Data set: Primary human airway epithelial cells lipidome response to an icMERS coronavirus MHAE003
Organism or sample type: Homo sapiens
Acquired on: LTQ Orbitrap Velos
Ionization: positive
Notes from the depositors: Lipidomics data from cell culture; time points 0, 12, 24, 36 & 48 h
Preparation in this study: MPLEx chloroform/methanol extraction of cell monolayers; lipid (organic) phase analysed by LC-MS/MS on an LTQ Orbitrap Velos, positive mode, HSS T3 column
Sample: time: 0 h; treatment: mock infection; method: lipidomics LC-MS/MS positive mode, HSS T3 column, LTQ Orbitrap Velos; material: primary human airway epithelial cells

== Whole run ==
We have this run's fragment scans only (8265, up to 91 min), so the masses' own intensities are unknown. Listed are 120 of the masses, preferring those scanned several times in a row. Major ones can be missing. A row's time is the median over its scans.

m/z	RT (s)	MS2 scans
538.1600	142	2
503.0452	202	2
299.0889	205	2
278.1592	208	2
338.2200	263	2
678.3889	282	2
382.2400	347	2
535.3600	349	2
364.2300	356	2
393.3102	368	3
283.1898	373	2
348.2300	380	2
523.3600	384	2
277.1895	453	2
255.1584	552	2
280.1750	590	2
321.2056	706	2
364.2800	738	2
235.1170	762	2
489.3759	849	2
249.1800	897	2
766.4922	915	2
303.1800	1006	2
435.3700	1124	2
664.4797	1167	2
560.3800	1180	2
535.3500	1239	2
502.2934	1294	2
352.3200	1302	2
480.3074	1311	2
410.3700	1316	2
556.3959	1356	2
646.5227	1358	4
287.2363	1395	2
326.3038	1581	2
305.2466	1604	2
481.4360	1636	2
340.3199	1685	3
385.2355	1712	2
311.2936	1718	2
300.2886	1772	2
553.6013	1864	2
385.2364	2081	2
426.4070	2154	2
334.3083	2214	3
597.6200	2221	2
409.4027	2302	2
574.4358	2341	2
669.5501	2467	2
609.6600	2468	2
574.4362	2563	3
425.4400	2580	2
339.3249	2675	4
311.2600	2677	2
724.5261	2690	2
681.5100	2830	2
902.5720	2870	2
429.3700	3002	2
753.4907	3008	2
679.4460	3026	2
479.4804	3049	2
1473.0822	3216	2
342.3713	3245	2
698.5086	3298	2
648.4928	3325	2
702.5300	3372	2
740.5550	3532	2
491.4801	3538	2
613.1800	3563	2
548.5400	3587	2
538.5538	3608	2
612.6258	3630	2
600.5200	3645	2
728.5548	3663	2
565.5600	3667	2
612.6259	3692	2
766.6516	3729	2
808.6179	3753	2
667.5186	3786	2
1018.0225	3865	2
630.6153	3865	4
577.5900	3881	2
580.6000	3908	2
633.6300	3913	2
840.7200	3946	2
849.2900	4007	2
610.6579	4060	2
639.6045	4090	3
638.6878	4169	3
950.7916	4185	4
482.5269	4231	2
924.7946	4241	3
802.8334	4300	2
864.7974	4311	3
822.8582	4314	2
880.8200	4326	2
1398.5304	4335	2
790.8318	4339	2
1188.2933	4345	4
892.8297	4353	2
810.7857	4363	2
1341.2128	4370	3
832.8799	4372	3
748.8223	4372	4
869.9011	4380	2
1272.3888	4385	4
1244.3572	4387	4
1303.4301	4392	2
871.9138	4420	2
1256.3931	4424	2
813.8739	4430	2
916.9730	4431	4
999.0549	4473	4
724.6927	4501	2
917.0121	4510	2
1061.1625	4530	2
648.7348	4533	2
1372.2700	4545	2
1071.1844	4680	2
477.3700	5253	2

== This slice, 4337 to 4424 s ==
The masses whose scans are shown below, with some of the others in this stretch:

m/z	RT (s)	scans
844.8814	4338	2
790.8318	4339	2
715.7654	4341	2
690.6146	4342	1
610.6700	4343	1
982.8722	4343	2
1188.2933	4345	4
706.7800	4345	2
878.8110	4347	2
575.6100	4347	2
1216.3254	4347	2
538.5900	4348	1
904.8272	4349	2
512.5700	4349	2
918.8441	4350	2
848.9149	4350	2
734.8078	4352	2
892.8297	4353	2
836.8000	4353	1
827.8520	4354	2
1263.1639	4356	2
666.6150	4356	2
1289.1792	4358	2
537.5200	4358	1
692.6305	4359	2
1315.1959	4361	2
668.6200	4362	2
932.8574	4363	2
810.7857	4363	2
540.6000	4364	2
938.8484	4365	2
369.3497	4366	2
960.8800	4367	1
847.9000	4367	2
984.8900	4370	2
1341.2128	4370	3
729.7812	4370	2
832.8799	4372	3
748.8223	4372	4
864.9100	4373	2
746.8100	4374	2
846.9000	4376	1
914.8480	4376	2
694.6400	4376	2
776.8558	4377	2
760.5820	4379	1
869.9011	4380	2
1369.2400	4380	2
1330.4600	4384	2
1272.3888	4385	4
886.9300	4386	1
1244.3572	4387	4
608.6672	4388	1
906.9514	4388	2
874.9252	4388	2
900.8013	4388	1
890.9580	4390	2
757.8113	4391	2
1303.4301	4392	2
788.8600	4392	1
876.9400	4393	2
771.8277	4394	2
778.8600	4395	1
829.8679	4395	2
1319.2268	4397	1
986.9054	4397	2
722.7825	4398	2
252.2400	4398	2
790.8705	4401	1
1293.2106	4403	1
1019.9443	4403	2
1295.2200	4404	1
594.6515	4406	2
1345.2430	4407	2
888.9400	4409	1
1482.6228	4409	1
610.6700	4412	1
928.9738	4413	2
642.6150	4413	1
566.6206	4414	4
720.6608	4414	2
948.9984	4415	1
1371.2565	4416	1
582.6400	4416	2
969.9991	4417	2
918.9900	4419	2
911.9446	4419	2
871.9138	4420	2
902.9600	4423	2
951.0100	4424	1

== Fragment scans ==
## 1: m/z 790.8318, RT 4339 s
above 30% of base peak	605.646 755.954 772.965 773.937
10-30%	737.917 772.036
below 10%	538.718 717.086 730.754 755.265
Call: Ion formula probably C53H108NO2+. This scan alone may not settle the call.

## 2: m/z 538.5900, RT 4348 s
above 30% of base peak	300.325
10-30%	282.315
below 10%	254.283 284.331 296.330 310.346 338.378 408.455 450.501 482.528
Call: Assigned product ions: 300.325 C19H42NO+, 284.331 C19H42N+, 282.315 C19H40N+. Ion formula C36H76NO+; adduct and structure open. Class: Organonitrogen compounds.

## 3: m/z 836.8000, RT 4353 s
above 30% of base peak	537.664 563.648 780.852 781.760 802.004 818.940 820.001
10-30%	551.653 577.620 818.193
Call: Ion formula probably C53H106NO5+. This scan alone may not settle the call.

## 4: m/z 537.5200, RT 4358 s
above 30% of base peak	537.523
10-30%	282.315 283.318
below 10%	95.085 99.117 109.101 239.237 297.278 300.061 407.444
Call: By mass alone: 109.101 C8H13+, 99.117 C7H15+, 95.085 C7H11+.

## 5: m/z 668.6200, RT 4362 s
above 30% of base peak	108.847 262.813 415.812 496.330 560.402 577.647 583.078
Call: Ion formula probably C41H82NO5+. This scan alone may not settle the call.

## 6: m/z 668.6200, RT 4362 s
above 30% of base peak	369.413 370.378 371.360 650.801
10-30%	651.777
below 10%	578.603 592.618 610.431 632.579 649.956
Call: Ion formula probably C41H82NO5+. This scan alone may not settle the call.

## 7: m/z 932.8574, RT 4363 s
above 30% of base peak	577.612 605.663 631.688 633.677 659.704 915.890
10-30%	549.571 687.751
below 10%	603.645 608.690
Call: Ion formula C59H114NO6+; adduct and structure open. This scan alone may not settle the call.

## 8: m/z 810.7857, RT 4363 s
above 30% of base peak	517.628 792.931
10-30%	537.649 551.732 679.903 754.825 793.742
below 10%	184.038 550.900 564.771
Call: Ion formula probably C51H104NO5+. This scan alone may not settle the call.

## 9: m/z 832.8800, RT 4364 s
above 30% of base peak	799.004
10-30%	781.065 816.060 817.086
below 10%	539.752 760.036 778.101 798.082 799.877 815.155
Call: Ion formula probably C56H114NO2+. This scan alone may not settle the call. Much of the strong signal is not assigned to this ion.

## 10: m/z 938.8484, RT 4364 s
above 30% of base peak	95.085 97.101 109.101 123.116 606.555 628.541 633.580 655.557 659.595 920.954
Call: Ion formula probably C61H112NO5+. This scan alone may not settle the call.

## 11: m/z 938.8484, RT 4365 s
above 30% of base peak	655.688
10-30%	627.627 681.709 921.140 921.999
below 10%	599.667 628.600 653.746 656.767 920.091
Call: Ion formula probably C61H112NO5+. This scan alone may not settle the call.

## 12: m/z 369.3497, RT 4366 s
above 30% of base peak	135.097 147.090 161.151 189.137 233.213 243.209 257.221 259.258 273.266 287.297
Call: Ion formula probably C27H45+. Much of the strong signal is not assigned to this ion.

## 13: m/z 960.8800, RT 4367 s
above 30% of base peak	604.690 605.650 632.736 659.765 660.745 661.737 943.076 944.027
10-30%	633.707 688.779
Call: Ion formula probably C61H116NO6+. What was isolated is the M+2 isotope of that ion.

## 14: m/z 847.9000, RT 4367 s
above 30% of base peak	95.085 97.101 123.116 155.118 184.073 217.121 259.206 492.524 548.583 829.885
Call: By mass alone: 155.118 C8H15N2O+, 123.116 C9H15+, 97.101 C7H13+, 95.085 C7H11+.

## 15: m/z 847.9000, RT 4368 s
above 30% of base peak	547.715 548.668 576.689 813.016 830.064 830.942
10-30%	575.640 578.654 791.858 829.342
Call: Ion formula probably C57H116NO2+. What was isolated is the M+1 isotope of that ion.

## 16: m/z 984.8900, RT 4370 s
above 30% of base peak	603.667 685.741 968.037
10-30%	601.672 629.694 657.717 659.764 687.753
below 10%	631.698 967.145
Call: Ion formula probably C63H118NO6+.

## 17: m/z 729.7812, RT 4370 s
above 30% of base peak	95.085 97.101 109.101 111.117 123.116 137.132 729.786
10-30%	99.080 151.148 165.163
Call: Tentative formulas, best first: C51H101O+ 0.63. The first would be C51H100O as [M+H]+. By mass alone: 137.132 C10H17+, 123.116 C9H15+, 109.101 C8H13+, 97.101 C7H13+, 95.085 C7H11+.

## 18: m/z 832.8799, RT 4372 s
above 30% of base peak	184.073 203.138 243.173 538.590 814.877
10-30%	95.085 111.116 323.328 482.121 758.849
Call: By mass alone: 111.116 C8H15+, 95.085 C7H11+.

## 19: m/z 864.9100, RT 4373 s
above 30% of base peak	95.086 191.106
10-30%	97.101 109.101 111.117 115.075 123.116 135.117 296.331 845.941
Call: By mass alone: 135.117 C10H15+, 123.116 C9H15+, 109.101 C8H13+, 97.101 C7H13+, 95.086 C7H11+.

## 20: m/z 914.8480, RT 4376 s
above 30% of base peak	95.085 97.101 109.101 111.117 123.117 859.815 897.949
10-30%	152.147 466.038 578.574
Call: C59H112NO5+; most likely C59H111NO5 as [M+H]+. No structure assigned.
Possible structures for C59H111NO5 [M+H]+ (probability):
CCCCCCC=CCC=CCCCCCCCC(=O)OCCCCCC=CCCCCCCCC(=O)NC(CO)C(O)CCCCCCCCCCCCCCCCCCCCCC 8%
CCCCCC=CCC=CCCCCCCCC(=O)OCCCCCCC=CCCCCCCCCCC(=O)NC(CO)C(O)CCCCCCCCCCCCCCCCCCCC 6%
CCCCCC=CCC=CCCCCCCCC(=O)OCCCCCCCCCC=CCCCCCCCC(=O)NC(CO)C(O)CCCCCCCCCCCCCCCCCCC 6%
CCCCCCC=CCC=CCCCCCCCC(=O)OCCCCCCCCCC=CCCCCCCCC(=O)NC(CO)C(O)CCCCCCCCCCCCCCCCCC 6%
CCCCCCC=CCC=CCCCCCCCC(=O)OCCCCCCC=CCCCCCCCCCC(=O)NC(CO)C(O)CCCCCCCCCCCCCCCCCCC 5%
not listed 69%

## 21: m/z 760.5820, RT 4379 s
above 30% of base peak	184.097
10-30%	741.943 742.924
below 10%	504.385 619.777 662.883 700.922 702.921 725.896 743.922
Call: Tentatively the lipid PC 34:1 (C42H82NO8P, [M+H]+).

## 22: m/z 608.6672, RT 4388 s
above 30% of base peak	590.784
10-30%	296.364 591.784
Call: Ion formula probably C41H86NO+.

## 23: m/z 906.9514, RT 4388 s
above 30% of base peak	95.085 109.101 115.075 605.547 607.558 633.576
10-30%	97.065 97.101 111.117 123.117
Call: By mass alone: 123.117 C9H15+, 111.117 C8H15+, 109.101 C8H13+, 97.101 C7H13+, 95.085 C7H11+.

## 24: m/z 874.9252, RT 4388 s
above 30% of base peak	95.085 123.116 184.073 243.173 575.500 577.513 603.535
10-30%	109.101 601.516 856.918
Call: Precursor loses H2O to 856.918. By mass alone: 123.116 C9H15+, 109.101 C8H13+, 95.085 C7H11+.

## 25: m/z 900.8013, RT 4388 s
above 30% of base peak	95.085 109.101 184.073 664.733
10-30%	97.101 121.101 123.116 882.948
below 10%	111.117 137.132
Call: By mass alone: 123.116 C9H15+, 121.101 C9H13+, 109.101 C8H13+, 97.101 C7H13+, 95.085 C7H11+.

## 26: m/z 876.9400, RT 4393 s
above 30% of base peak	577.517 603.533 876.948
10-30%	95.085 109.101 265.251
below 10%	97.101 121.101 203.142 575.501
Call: By mass alone: 121.101 C9H13+, 109.101 C8H13+, 97.101 C7H13+, 95.085 C7H11+.

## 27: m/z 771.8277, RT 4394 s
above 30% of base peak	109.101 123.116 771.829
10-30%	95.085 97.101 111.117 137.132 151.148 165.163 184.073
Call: By mass alone: 137.132 C10H17+, 123.116 C9H15+, 109.101 C8H13+, 97.101 C7H13+, 95.085 C7H11+.

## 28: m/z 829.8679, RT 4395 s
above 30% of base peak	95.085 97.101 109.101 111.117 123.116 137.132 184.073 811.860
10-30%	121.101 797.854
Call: Precursor loses H2O to 811.860. By mass alone: 123.116 C9H15+, 111.117 C8H15+, 109.101 C8H13+, 97.101 C7H13+, 95.085 C7H11+.

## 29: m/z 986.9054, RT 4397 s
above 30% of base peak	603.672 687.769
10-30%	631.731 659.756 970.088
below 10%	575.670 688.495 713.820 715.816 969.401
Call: C63H120NO6+; most likely C63H116O6 as [M+NH4]+. No structure assigned.

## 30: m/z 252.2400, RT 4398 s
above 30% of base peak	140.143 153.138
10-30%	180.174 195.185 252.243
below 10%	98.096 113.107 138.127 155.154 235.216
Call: C15H30N3+; most likely C15H29N3 as [M+H]+. No structure assigned.

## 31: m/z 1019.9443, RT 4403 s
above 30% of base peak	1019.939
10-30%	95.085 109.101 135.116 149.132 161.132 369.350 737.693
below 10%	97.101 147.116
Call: By mass alone: 161.132 C12H17+, 149.132 C11H17+, 135.116 C10H15+, 109.101 C8H13+, 95.085 C7H11+.

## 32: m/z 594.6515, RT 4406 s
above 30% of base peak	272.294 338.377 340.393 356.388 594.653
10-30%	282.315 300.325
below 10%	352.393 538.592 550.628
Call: Ion formula C40H84NO+; adduct and structure open. Class: Organonitrogen compounds.

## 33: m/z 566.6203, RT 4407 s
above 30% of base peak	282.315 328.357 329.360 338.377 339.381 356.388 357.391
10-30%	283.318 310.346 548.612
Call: Ion formula probably C38H80NO+.

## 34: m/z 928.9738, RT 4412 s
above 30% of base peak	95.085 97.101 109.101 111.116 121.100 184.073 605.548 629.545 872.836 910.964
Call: Precursor loses H2O to 910.964. By mass alone: 121.100 C9H13+, 111.116 C8H15+, 109.101 C8H13+, 97.101 C7H13+, 95.085 C7H11+.

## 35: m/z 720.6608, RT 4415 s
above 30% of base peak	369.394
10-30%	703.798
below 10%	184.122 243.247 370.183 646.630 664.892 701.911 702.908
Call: Ion formula probably C49H86NO2+. This scan alone may not settle the call.

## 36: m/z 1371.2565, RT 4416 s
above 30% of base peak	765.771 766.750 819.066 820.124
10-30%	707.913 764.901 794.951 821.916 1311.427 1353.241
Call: Ion formula probably C94H164NO4+. Another ion of the same compound would help confirm this. Much of the strong signal is not assigned to this ion.

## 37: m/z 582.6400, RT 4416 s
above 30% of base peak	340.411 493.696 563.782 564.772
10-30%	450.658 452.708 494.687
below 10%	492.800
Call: Likely inorganic or metal-containing ion.

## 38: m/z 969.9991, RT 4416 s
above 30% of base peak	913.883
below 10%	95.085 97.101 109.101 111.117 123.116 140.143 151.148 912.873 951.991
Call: By mass alone: 140.143 C9H18N+, 123.116 C9H15+, 109.101 C8H13+.

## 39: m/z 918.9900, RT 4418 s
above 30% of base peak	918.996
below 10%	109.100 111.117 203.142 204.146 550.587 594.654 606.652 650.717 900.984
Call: Ion formula probably C62H128NO2+.

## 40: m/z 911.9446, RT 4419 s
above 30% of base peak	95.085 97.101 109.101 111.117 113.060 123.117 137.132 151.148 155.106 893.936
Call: Precursor loses H2O to 893.936. By mass alone: 137.132 C10H17+, 123.117 C9H15+, 109.101 C8H13+, 97.101 C7H13+, 95.085 C7H11+.

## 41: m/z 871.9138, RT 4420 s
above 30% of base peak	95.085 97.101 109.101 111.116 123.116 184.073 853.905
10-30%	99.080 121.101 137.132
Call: Precursor loses H2O to 853.905. By mass alone: 123.116 C9H15+, 111.116 C8H15+, 109.101 C8H13+, 97.101 C7H13+, 95.085 C7H11+.

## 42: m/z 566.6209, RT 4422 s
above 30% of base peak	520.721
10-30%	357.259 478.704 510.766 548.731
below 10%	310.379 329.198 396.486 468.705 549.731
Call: Likely inorganic or metal-containing ion.

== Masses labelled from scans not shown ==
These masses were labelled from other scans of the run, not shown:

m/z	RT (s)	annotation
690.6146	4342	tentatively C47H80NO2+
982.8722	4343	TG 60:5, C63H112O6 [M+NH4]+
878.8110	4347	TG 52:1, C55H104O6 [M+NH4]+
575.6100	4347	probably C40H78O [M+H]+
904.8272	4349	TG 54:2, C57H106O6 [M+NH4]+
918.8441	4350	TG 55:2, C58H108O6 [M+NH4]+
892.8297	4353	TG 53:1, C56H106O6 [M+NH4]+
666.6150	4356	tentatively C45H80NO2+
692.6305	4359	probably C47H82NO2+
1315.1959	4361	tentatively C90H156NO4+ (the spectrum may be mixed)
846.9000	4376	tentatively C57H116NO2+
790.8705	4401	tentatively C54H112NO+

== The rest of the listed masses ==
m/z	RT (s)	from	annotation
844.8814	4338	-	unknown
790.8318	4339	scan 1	tentatively C53H108NO2+
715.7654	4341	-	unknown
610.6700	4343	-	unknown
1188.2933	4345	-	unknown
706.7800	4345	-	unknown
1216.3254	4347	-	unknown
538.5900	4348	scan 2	C36H76NO+
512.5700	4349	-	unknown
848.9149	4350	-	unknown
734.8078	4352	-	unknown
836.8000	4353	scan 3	tentatively C53H106NO5+
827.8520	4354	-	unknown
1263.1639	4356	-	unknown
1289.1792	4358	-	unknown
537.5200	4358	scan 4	unknown
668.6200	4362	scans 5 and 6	tentatively C41H82NO5+
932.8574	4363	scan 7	probably C59H114NO6+
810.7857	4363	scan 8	tentatively C51H104NO5+
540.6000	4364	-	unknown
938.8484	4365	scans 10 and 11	tentatively C61H112NO5+
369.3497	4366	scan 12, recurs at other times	tentatively C27H45+ (the spectrum may be mixed) (perhaps background, or a peak's tail)
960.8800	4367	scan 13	perhaps an isotope peak of C61H116NO6+
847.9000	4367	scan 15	perhaps an isotope peak of C57H116NO2+
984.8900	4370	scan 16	tentatively C63H118NO6+
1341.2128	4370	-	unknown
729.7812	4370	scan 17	unknown
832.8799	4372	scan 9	tentatively C56H114NO2+ (the spectrum may be mixed)
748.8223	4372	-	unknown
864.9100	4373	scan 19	unknown
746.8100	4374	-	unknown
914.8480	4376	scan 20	probably C59H111NO5 [M+H]+
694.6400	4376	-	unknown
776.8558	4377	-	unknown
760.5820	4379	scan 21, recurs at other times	tentatively PC 34:1, C42H82NO8P [M+H]+ (perhaps background, or a peak's tail)
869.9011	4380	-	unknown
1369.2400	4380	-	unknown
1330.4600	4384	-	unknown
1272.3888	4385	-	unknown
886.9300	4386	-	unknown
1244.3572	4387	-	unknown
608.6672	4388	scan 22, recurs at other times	tentatively C41H86NO+ (perhaps background, or a peak's tail)
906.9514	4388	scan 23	unknown
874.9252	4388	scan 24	unknown
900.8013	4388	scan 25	unknown
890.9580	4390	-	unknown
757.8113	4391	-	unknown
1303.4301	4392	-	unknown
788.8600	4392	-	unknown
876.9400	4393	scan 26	unknown
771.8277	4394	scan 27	unknown
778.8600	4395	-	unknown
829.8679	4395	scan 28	unknown
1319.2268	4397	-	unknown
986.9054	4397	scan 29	probably C63H116O6 [M+NH4]+
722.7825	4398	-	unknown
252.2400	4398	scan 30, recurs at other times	probably C15H29N3 [M+H]+ (perhaps background, or a peak's tail)
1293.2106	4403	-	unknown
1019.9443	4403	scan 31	unknown
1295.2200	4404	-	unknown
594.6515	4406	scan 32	C40H84NO+
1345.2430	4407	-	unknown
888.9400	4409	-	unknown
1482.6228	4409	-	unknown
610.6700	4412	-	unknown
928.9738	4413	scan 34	unknown
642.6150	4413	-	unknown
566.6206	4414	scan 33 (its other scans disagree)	tentatively C38H80NO+
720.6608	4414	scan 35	tentatively C49H86NO2+
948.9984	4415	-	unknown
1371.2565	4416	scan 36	tentatively C94H164NO4+ (the spectrum may be mixed)
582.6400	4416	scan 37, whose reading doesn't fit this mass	unknown
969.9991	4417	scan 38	unknown
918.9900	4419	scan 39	tentatively C62H128NO2+
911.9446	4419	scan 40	unknown
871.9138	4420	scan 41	unknown
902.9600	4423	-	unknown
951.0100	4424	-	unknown